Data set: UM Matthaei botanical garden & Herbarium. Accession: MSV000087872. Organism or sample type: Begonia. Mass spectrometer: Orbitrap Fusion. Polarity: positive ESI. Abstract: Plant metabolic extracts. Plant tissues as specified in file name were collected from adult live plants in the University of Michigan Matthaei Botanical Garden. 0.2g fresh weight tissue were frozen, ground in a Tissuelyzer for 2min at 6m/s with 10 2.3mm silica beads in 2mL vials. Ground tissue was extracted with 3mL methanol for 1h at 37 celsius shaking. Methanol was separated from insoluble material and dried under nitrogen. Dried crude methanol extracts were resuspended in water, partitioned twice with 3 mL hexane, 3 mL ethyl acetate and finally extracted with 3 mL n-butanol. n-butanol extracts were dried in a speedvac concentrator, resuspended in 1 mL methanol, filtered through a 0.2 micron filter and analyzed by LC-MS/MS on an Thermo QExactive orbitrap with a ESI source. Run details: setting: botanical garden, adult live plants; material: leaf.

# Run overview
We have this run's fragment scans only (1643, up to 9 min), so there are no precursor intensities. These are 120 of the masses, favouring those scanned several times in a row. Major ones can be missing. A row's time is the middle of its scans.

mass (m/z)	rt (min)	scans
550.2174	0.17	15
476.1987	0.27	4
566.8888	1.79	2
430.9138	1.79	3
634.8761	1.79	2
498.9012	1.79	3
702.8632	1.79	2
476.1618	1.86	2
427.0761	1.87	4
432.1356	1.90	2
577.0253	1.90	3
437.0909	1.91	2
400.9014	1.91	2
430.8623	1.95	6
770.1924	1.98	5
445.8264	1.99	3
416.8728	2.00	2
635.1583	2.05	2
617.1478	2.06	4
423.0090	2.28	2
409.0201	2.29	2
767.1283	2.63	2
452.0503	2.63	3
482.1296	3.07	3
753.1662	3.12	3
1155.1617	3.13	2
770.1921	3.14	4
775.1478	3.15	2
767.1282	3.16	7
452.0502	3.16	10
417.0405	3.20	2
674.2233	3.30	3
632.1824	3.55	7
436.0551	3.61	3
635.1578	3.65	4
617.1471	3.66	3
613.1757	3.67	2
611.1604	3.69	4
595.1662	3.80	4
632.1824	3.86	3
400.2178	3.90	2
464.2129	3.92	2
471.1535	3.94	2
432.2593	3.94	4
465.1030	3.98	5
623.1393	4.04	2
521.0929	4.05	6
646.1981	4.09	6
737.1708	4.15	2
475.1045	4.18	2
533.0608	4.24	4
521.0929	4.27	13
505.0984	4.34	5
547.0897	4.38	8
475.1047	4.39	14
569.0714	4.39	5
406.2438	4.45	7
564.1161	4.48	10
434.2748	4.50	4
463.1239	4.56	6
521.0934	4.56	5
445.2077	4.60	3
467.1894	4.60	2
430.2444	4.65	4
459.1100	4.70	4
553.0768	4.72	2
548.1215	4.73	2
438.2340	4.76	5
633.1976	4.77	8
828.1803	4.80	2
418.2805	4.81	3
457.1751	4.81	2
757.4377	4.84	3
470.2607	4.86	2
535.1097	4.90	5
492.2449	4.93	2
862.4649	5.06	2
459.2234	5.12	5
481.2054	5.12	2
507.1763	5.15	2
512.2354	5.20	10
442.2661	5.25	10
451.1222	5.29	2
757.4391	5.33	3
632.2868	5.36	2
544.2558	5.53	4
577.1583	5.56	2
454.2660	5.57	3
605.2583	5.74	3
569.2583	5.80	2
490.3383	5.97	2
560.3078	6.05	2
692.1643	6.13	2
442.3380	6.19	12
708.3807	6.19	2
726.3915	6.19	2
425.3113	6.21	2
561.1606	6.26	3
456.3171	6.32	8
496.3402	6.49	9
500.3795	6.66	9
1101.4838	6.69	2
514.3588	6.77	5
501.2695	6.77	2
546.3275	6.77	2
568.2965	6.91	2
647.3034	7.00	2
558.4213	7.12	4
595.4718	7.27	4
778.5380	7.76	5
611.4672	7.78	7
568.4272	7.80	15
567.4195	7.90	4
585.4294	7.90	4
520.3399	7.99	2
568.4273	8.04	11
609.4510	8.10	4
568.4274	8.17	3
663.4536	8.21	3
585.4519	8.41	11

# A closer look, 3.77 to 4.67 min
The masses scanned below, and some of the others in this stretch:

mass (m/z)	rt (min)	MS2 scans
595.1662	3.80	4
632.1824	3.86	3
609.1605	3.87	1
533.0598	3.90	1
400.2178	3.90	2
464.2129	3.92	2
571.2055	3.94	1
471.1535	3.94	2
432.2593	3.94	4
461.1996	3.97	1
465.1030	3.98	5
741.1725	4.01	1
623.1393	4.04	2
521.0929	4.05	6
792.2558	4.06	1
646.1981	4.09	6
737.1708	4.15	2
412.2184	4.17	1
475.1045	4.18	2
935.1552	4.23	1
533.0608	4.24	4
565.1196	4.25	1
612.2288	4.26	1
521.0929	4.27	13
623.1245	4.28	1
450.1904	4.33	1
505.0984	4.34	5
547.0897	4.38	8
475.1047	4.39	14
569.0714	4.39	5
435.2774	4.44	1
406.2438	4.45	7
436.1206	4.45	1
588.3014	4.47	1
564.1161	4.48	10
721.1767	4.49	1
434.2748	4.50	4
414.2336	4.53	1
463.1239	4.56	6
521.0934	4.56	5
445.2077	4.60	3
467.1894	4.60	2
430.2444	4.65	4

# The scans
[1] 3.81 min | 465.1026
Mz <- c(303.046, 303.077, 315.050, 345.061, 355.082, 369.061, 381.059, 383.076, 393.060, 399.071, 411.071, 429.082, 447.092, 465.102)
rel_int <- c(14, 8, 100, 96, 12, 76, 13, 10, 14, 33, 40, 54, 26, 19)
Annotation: Ion formula C21H21O12+; adduct and structure open. Estimated probability 1.00.
Fragment ions:
315.050: C16H11O7+
345.061: C17H13O8+
355.082: C19H15O7+
369.061: C19H13O8+
383.076: C20H15O8+
393.060: C21H13O8+
399.071: C20H15O9+
411.071: C21H15O9+
429.082: C21H17O10+
447.092: C21H19O11+
465.102: C21H21O12+ (precursor)

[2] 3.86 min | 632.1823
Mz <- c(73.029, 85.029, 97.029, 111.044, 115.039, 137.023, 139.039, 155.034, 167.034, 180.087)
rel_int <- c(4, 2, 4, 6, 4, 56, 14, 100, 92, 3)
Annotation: C26H34NO17+; most likely C26H30O17 as [M+NH4]+. No structure assigned. Estimated probability 0.96.
Fragment ions:
73.029: C3H5O2+
111.044: C6H7O2+
115.039: C5H7O3+
137.023: C7H5O3+
139.039: C7H7O3+
155.034: C7H7O4+
167.034: C8H7O4+

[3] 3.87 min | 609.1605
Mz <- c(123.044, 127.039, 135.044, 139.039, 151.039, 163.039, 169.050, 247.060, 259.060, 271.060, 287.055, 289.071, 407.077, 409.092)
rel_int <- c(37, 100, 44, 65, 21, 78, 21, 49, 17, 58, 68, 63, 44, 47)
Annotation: Ion formula probably C31H29O13+. Estimated probability 0.84.
Fragment ions:
123.044: C7H7O2+
127.039: C6H7O3+
135.044: C8H7O2+
139.039: C7H7O3+
151.039: C8H7O3+
163.039: C9H7O3+
169.050: C8H9O4+
247.060: C13H11O5+
259.060: C14H11O5+
271.060: C15H11O5+
287.055: C15H11O6+
289.071: C15H13O6+
407.077: C22H15O8+
409.092: C22H17O8+

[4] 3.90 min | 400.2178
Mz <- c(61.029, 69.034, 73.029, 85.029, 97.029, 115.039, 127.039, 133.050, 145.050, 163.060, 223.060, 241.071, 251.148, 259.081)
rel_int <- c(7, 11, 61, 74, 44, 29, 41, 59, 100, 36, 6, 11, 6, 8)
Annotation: C16H34NO10+; most likely C16H30O10 as [M+NH4]+. No structure assigned. Estimated probability 1.00. Class: Fatty Acyls.
Structure candidates for C16H30O10 [M+NH4]+, most likely first:
CC(C)CCOC1OC(COC2OCC(O)C(O)C2O)C(O)C(O)C1O, p=10%
CCCCCOC1OC(COC2OCC(O)C(O)C2O)C(O)C(O)C1O (in silico), p=8%
something else, p=82%
Fragment ions:
61.029: C2H5O2+
69.034: C4H5O+
73.029: C3H5O2+
85.029: C4H5O2+
97.029: C5H5O2+
115.039: C5H7O3+
127.039: C6H7O3+
133.050: C5H9O4+
145.050: C6H9O4+
163.060: C6H11O5+
251.148: C11H23O6+

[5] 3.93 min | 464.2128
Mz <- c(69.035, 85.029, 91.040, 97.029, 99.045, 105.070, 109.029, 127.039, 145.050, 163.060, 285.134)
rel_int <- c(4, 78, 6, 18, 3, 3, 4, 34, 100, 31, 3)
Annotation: C20H34NO11+; most likely C20H30O11 as [M+NH4]+. No structure assigned. Estimated probability 1.00. Class: Organooxygen compounds.
Structure candidates for C20H30O11 [M+NH4]+, most likely first:
OCC1OC(OCC2OC(OCCc3ccccc3)C(O)C(O)C2O)C(O)C(O)C1O, p=13%
Phenethyl sophoroside, OCC1OC(OC2C(OCCc3ccccc3)OC(CO)C(O)C2O)C(O)C(O)C1O, p=7%
something else, p=80%
Fragment ions:
85.029: C4H5O2+
91.040: C3H7O3+
97.029: C5H5O2+
109.029: C6H5O2+
127.039: C6H7O3+
145.050: C6H9O4+
163.060: C6H11O5+

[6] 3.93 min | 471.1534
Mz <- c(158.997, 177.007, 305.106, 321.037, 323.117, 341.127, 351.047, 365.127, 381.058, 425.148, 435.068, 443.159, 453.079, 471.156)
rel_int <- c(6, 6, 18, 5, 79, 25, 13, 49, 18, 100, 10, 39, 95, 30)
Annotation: Losses from the precursor: CO to 443.159, CH2O2 to 425.148.

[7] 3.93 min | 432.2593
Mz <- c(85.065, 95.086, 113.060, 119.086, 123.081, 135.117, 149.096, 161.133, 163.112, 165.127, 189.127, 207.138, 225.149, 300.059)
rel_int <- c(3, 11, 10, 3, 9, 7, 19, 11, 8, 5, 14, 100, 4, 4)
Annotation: C21H38NO8+; most likely C21H34O8 as [M+NH4]+. No structure assigned. Estimated probability 0.95.
Fragment ions:
95.086: C7H11+
113.060: C6H9O2+
123.081: C8H11O+
135.117: C10H15+
149.096: C10H13O+
161.133: C12H17+
163.112: C11H15O+
165.127: C11H17O+
189.127: C13H17O+
207.138: C13H19O2+
225.149: C13H21O3+

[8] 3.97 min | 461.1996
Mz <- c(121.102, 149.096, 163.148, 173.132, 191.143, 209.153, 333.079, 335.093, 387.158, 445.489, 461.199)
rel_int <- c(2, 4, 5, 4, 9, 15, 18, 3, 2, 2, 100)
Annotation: Ion formula probably C19H34NaO11+. A better scan would help confirm this. Estimated probability 0.69.
Structure candidates for C19H34O11 [M+Na]+, most likely first:
C=CC(CCCCCO)OC1OC(COC2OCC(O)C(O)C2O)C(O)C(O)C1O, p=11%
something else, p=89%
Fragment ions:
121.102: C9H13+
149.096: C10H13O+
163.148: C12H19+
173.132: C13H17+
191.143: C13H19O+
209.153: C13H21O2+
333.079: C11H18NaO10+
461.199: C19H34NaO11+ (precursor)

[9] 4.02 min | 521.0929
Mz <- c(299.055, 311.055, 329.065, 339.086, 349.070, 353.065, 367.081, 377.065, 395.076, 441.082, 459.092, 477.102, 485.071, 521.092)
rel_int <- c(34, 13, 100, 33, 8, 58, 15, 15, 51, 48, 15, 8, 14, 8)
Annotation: Ion formula C23H21O14+; adduct and structure open. Estimated probability 1.00.
Fragment ions:
299.055: C16H11O6+
311.055: C17H11O6+
329.065: C17H13O7+
339.086: C19H15O6+
349.070: C20H13O6+
353.065: C19H13O7+
367.081: C20H15O7+
377.065: C21H13O7+
395.076: C21H15O8+
441.082: C22H17O10+
459.092: C22H19O11+
477.102: C22H21O12+
485.071: C23H17O12+
521.092: C23H21O14+ (precursor)

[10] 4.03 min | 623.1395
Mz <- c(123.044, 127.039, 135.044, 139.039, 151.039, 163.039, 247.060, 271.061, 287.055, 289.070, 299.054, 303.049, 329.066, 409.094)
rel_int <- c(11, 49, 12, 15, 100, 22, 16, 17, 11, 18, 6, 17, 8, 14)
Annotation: Formula candidates: C31H27O14+ 0.77. Top candidate: [M+H]+ of C31H26O14. If C31H27O14+: assigned product ions: 409.094 C22H17O8+, 329.066 C17H13O7+, 303.049 C15H11O7+, 299.054 C16H11O6+, 289.070 C15H13O6+, 287.055 C15H11O6+, 271.061 C15H11O5+, 247.060 C13H11O5+, 163.039 C9H7O3+, 151.039 C8H7O3+, 139.039 C7H7O3+, 135.044 C8H7O2+, 127.039 C6H7O3+, 123.044 C7H7O2+.

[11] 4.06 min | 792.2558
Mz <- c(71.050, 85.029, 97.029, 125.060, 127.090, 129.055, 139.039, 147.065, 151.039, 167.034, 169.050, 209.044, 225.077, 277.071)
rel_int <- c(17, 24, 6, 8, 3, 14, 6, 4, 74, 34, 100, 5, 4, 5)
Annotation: C33H46NO21+; most likely C33H42O21 as [M+NH4]+. No structure assigned. Estimated probability 0.97.
Fragment ions:
71.050: C4H7O+
85.029: C4H5O2+
97.029: C5H5O2+
125.060: C7H9O2+
129.055: C6H9O3+
139.039: C7H7O3+
147.065: C6H11O4+
151.039: C8H7O3+
167.034: C8H7O4+
169.050: C8H9O4+
209.044: C10H9O5+
277.071: C14H13O6+

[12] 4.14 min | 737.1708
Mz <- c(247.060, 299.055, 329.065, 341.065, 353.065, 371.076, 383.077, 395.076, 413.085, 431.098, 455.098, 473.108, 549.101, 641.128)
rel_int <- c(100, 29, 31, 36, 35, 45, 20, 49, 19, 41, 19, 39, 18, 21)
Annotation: C36H33O17+; most likely C36H32O17 as [M+H]+. No structure assigned. Estimated probability 0.95.
Fragment ions:
247.060: C13H11O5+
299.055: C16H11O6+
329.065: C17H13O7+
341.065: C18H13O7+
353.065: C19H13O7+
371.076: C19H15O8+
383.077: C20H15O8+
395.076: C21H15O8+
413.085: C21H17O9+
431.098: C21H19O10+
455.098: C23H19O10+
473.108: C23H21O11+
549.101: C28H21O12+
641.128: C34H25O13+

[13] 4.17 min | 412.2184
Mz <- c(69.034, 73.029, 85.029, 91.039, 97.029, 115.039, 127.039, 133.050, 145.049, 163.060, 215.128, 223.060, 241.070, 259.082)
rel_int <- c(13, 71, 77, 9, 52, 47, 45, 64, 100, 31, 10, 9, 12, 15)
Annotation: C17H30O10, seen as [M+NH4]+. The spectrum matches 3-Hexenylvicianoside, CCC=CCCOC1OC(COC2OCC(O)C(O)C2O)C(O)C(O)C1O (MSI level 2). Regioisomers cannot be ruled out by MS2. Belongs to Fatty Acyls.
Fragment ions:
69.034: C4H5O+
73.029: C3H5O2+
85.029: C4H5O2+
91.039: C3H7O3+
97.029: C5H5O2+
115.039: C5H7O3+
127.039: C6H7O3+
133.050: C5H9O4+
145.049: C6H9O4+
163.060: C6H11O5+
215.128: C11H19O4+
223.060: C11H11O5+

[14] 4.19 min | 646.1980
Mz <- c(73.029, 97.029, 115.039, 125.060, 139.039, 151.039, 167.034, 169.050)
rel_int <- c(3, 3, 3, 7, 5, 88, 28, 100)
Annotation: C27H36NO17+; most likely C27H32O17 as [M+NH4]+. No structure assigned. Estimated probability 0.98. Class: Tannins.
Fragment ions:
125.060: C7H9O2+
139.039: C7H7O3+
151.039: C8H7O3+
167.034: C8H7O4+
169.050: C8H9O4+

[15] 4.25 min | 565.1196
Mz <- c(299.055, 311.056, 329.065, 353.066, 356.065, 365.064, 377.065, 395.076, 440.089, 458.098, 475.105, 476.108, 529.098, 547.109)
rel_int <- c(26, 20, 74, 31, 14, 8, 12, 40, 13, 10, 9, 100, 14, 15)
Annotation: Losses from the precursor: H2O to 547.109, 2 H2O to 529.098.

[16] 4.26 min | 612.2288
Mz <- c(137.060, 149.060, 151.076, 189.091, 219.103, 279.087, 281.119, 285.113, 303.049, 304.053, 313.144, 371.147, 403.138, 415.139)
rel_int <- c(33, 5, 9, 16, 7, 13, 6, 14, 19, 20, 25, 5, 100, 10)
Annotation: C28H38NO14+; most likely C28H34O14 as [M+NH4]+. No structure assigned. Estimated probability 0.91.
Fragment ions:
137.060: C8H9O2+
149.060: C9H9O2+
151.076: C9H11O2+
189.091: C12H13O2+
219.103: C13H15O3+
279.087: C14H15O6+
281.119: C18H17O3+
285.113: C17H17O4+
303.049: C15H11O7+
313.144: C19H21O4+
403.138: C21H23O8+
415.139: C22H23O8+

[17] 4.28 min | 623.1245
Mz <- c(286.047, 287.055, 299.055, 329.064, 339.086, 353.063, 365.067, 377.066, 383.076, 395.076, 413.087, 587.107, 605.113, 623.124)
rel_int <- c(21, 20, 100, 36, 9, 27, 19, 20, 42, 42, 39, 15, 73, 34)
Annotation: C27H27O17+; most likely C27H26O17 as [M+H]+. No structure assigned. Estimated probability 0.98. Class: Flavonoids.
Structure candidates for C27H26O17 [M+H]+, most likely first:
O=C(O)CC(O)(CC(=O)OCC1OC(c2c(O)cc3oc(-c4ccc(O)c(O)c4)cc(=O)c3c2O)C(O)C(O)C1O)C(=O)O (in silico), p=17%
something else, p=83%
Fragment ions:
286.047: C15H10O6+•
287.055: C15H11O6+
299.055: C16H11O6+
339.086: C19H15O6+
365.067: C20H13O7+
377.066: C21H13O7+
383.076: C20H15O8+
395.076: C21H15O8+
413.087: C21H17O9+
587.107: C27H23O15+
605.113: C27H25O16+
623.124: C27H27O17+ (precursor)

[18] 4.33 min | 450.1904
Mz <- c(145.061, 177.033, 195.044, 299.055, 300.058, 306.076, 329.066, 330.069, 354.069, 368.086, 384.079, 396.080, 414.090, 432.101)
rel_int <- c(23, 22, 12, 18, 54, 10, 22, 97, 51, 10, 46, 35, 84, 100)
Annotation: Ion formula C18H32N3O8S+; adduct and structure open. A better scan would help confirm this. Some main peaks are unassigned, so the spectrum may be mixed.

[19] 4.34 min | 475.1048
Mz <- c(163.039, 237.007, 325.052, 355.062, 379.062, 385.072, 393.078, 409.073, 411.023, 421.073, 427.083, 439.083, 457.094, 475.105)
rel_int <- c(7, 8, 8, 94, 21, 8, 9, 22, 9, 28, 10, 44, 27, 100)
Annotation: Formula candidates: C14H23N2O16+ 0.70. If C14H23N2O16+: assigned product ions: 457.094 C14H21N2O15+, 439.083 C14H19N2O14+, 427.083 C13H19N2O14+, 421.073 C14H17N2O13+, 409.073 C13H17N2O13+, 393.078 C13H17N2O12+, 385.072 C11H17N2O13+, 379.062 C12H15N2O12+, 355.062 C10H15N2O12+, 325.052 C9H13N2O11+, 163.039 C9H7O3+. Losses from the precursor: H2O to 457.094, 2 H2O to 439.083, 3 H2O to 421.073.

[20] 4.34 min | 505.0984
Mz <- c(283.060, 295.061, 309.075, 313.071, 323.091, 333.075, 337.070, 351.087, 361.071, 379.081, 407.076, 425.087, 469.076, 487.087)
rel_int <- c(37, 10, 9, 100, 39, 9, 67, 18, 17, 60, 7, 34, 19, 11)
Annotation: Ion formula C23H21O13+; adduct and structure open. Estimated probability 1.00. Class: Flavonoids.
Fragment ions:
283.060: C16H11O5+
295.061: C17H11O5+
309.075: C18H13O5+
313.071: C17H13O6+
323.091: C19H15O5+
333.075: C20H13O5+
337.070: C19H13O6+
351.087: C20H15O6+
361.071: C21H13O6+
379.081: C21H15O7+
407.076: C22H15O8+
425.087: C22H17O9+
469.076: C23H17O11+
487.087: C23H19O12+

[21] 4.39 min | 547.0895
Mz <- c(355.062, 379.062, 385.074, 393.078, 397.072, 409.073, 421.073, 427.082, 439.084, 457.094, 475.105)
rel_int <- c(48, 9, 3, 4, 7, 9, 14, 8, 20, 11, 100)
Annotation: Formula candidates: C16H23N2O19+ 0.67. Top candidate: [M+H]+ of C16H22N2O19. If C16H23N2O19+: fragments: 475.105 C14H23N2O16+, 457.094 C14H21N2O15+, 439.084 C14H19N2O14+, 427.082 C13H19N2O14+, 421.073 C14H17N2O13+, 409.073 C13H17N2O13+, 397.072 C12H17N2O13+, 379.062 C12H15N2O12+, 355.062 C10H15N2O12+.

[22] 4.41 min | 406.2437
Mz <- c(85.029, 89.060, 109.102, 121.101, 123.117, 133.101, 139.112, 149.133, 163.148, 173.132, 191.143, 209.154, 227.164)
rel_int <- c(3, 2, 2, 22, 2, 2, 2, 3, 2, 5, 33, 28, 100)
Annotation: C19H36NO8+; most likely C19H32O8 as [M+NH4]+. No structure assigned. Estimated probability 0.99.
Fragment ions:
121.101: C9H13+
173.132: C13H17+
191.143: C13H19O+
209.154: C13H21O2+
227.164: C13H23O3+

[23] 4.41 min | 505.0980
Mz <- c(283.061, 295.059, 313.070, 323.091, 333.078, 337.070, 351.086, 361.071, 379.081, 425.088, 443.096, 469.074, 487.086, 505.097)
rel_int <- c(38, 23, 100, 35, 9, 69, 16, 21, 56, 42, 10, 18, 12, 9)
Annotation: C23H21O13+; most likely C23H20O13 as [M+H]+. No structure assigned. Estimated probability 0.99. Class: Flavonoids.
Structure candidates for C23H20O13 [M+H]+, most likely first:
O=C(O)C(=O)OCC1OC(c2c(O)cc3oc(-c4ccc(O)cc4)cc(=O)c3c2O)C(O)C(O)C1O (in silico), p=17%
something else, p=83%
Fragment ions:
283.061: C16H11O5+
295.059: C17H11O5+
313.070: C17H13O6+
323.091: C19H15O5+
337.070: C19H13O6+
351.086: C20H15O6+
361.071: C21H13O6+
379.081: C21H15O7+
425.088: C22H17O9+
487.086: C23H19O12+
505.097: C23H21O13+ (precursor)

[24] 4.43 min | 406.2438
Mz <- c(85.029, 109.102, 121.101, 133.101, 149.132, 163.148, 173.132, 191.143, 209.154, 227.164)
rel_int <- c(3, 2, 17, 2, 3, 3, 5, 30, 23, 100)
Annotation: C19H36NO8+; most likely C19H32O8 as [M+NH4]+. No structure assigned. Estimated probability 0.99.
Fragment ions:
121.101: C9H13+
173.132: C13H17+
191.143: C13H19O+
209.154: C13H21O2+
227.164: C13H23O3+

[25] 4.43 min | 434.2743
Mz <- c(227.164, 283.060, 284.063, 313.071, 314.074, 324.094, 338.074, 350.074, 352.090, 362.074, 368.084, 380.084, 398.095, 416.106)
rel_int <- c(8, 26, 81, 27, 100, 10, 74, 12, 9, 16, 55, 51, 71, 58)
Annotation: Ion formula C21H40NO8+; adduct and structure open. A better scan would help confirm this. Some main peaks are unassigned, so the spectrum may be mixed.

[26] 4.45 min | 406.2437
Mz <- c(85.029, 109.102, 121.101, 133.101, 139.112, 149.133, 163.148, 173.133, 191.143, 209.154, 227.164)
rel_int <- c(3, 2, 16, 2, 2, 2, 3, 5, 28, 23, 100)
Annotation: C19H36NO8+; most likely C19H32O8 as [M+NH4]+. No structure assigned. Estimated probability 0.99.
Fragment ions:
121.101: C9H13+
173.133: C13H17+
191.143: C13H19O+
209.154: C13H21O2+
227.164: C13H23O3+

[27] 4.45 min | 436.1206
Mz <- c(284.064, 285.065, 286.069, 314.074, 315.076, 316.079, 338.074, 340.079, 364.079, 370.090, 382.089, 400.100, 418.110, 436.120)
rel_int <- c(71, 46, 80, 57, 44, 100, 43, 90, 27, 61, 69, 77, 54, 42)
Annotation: Probably not a sample metabolite as such: iron adduct ion, FeC17H32O7S+. Estimated probability 0.73.

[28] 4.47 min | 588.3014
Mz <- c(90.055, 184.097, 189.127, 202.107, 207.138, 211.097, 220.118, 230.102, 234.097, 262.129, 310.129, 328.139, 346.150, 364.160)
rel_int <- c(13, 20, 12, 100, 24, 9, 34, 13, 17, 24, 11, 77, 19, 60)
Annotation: Ion formula C28H46NO12+; adduct and structure open. Estimated probability 0.95.
Fragment ions:
90.055: C3H8NO2+
184.097: C9H14NO3+
189.127: C13H17O+
202.107: C9H16NO4+
207.138: C13H19O2+
211.097: C11H15O4+
220.118: C9H18NO5+
230.102: C10H16NO5+
234.097: C9H16NO6+
262.129: C11H20NO6+
310.129: C15H20NO6+
328.139: C15H22NO7+
346.150: C15H24NO8+
364.160: C15H26NO9+

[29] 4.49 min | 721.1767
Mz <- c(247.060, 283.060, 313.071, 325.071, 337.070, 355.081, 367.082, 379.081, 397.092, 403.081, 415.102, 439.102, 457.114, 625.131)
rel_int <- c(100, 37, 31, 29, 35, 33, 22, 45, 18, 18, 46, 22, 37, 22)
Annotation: C36H33O16+; most likely C36H32O16 as [M+H]+. No structure assigned. Estimated probability 0.99.
Fragment ions:
247.060: C13H11O5+
283.060: C16H11O5+
313.071: C17H13O6+
325.071: C18H13O6+
337.070: C19H13O6+
355.081: C19H15O7+
367.082: C20H15O7+
379.081: C21H15O7+
397.092: C21H17O8+
403.081: C23H15O7+
415.102: C21H19O9+
439.102: C23H19O9+
457.114: C23H21O10+

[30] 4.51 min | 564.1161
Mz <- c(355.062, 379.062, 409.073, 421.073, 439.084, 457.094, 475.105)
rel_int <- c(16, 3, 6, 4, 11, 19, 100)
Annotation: Formula candidates: C16H26N3O19+ 0.26; C28H22NO12+ 0.16.

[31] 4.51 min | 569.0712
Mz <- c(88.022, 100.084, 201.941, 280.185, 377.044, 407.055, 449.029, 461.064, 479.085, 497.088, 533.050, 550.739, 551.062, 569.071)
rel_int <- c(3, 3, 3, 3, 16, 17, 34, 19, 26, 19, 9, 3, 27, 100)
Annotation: Formula candidates: C19H22FN2O15S+ 0.21. Losses from the precursor: H2O to 551.062, 2 H2O to 533.050.

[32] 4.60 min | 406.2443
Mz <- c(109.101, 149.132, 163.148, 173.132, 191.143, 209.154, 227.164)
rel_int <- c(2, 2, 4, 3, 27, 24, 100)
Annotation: C19H36NO8+; most likely C19H32O8 as [M+NH4]+. No structure assigned. Estimated probability 0.98.
Fragment ions:
163.148: C12H19+
191.143: C13H19O+
209.154: C13H21O2+
227.164: C13H23O3+

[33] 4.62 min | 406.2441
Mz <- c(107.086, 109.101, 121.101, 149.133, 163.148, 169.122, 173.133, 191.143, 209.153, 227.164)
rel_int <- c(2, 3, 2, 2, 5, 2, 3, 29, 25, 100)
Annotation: C19H36NO8+; most likely C19H32O8 as [M+NH4]+. No structure assigned. Estimated probability 0.98.
Fragment ions:
163.148: C12H19+
191.143: C13H19O+
209.153: C13H21O2+
227.164: C13H23O3+

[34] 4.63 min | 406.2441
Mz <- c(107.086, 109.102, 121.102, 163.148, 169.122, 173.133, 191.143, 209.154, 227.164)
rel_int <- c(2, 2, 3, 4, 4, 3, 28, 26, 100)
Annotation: C19H36NO8+; most likely C19H32O8 as [M+NH4]+. No structure assigned. Estimated probability 0.97.
Fragment ions:
163.148: C12H19+
169.122: C10H17O2+
191.143: C13H19O+
209.154: C13H21O2+
227.164: C13H23O3+

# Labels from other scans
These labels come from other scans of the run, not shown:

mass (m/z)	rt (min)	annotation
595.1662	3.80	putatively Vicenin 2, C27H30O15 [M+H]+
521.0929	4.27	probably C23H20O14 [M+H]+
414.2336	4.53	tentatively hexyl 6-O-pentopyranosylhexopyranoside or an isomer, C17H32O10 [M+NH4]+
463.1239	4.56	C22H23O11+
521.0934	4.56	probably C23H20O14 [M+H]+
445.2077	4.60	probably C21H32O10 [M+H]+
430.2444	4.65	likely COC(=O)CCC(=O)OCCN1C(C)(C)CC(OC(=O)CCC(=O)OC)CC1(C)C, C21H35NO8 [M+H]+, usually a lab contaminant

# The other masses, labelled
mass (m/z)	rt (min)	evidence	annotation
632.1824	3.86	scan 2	probably C26H30O17 [M+NH4]+
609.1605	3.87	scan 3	tentatively C31H29O13+
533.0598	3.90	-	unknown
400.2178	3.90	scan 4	probably C16H30O10 [M+NH4]+
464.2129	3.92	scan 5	probably C20H30O11 [M+NH4]+
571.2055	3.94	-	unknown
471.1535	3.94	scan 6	unknown
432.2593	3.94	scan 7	probably C21H34O8 [M+NH4]+
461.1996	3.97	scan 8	tentatively C19H34NaO11+
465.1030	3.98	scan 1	C21H21O12+
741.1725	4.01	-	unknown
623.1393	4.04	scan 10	unknown
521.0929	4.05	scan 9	C23H21O14+
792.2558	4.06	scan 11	probably C33H42O21 [M+NH4]+
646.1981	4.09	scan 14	probably C27H32O17 [M+NH4]+
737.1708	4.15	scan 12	probably C36H32O17 [M+H]+
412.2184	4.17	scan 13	putatively 3-Hexenylvicianoside or an isomer, C17H30O10 [M+NH4]+
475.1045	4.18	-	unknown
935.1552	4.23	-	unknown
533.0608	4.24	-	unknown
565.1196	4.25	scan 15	unknown
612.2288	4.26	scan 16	probably C28H34O14 [M+NH4]+
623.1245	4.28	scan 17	probably C27H26O17 [M+H]+
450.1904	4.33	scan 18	probably C18H32N3O8S+ (the spectrum may be mixed)
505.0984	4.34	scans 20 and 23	probably C23H20O13 [M+H]+
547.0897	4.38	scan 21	unknown
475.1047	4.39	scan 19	unknown
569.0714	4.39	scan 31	unknown
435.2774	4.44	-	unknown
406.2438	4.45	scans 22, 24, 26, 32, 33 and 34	probably C19H32O8 [M+NH4]+
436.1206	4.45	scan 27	probably an iron adduct ion
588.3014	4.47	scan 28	C28H46NO12+
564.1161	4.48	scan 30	unknown
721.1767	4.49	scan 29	probably C36H32O16 [M+H]+
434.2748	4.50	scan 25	probably C21H40NO8+ (the spectrum may be mixed)
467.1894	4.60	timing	probably [M+Na]+ of the molecule that gives 445.2077 (C21H32O10)

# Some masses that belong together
- At 4.60 min, 2 masses probably come from one molecule, C21H32O10: 445.2077 [M+H]+ and 467.1894 [M+Na]+.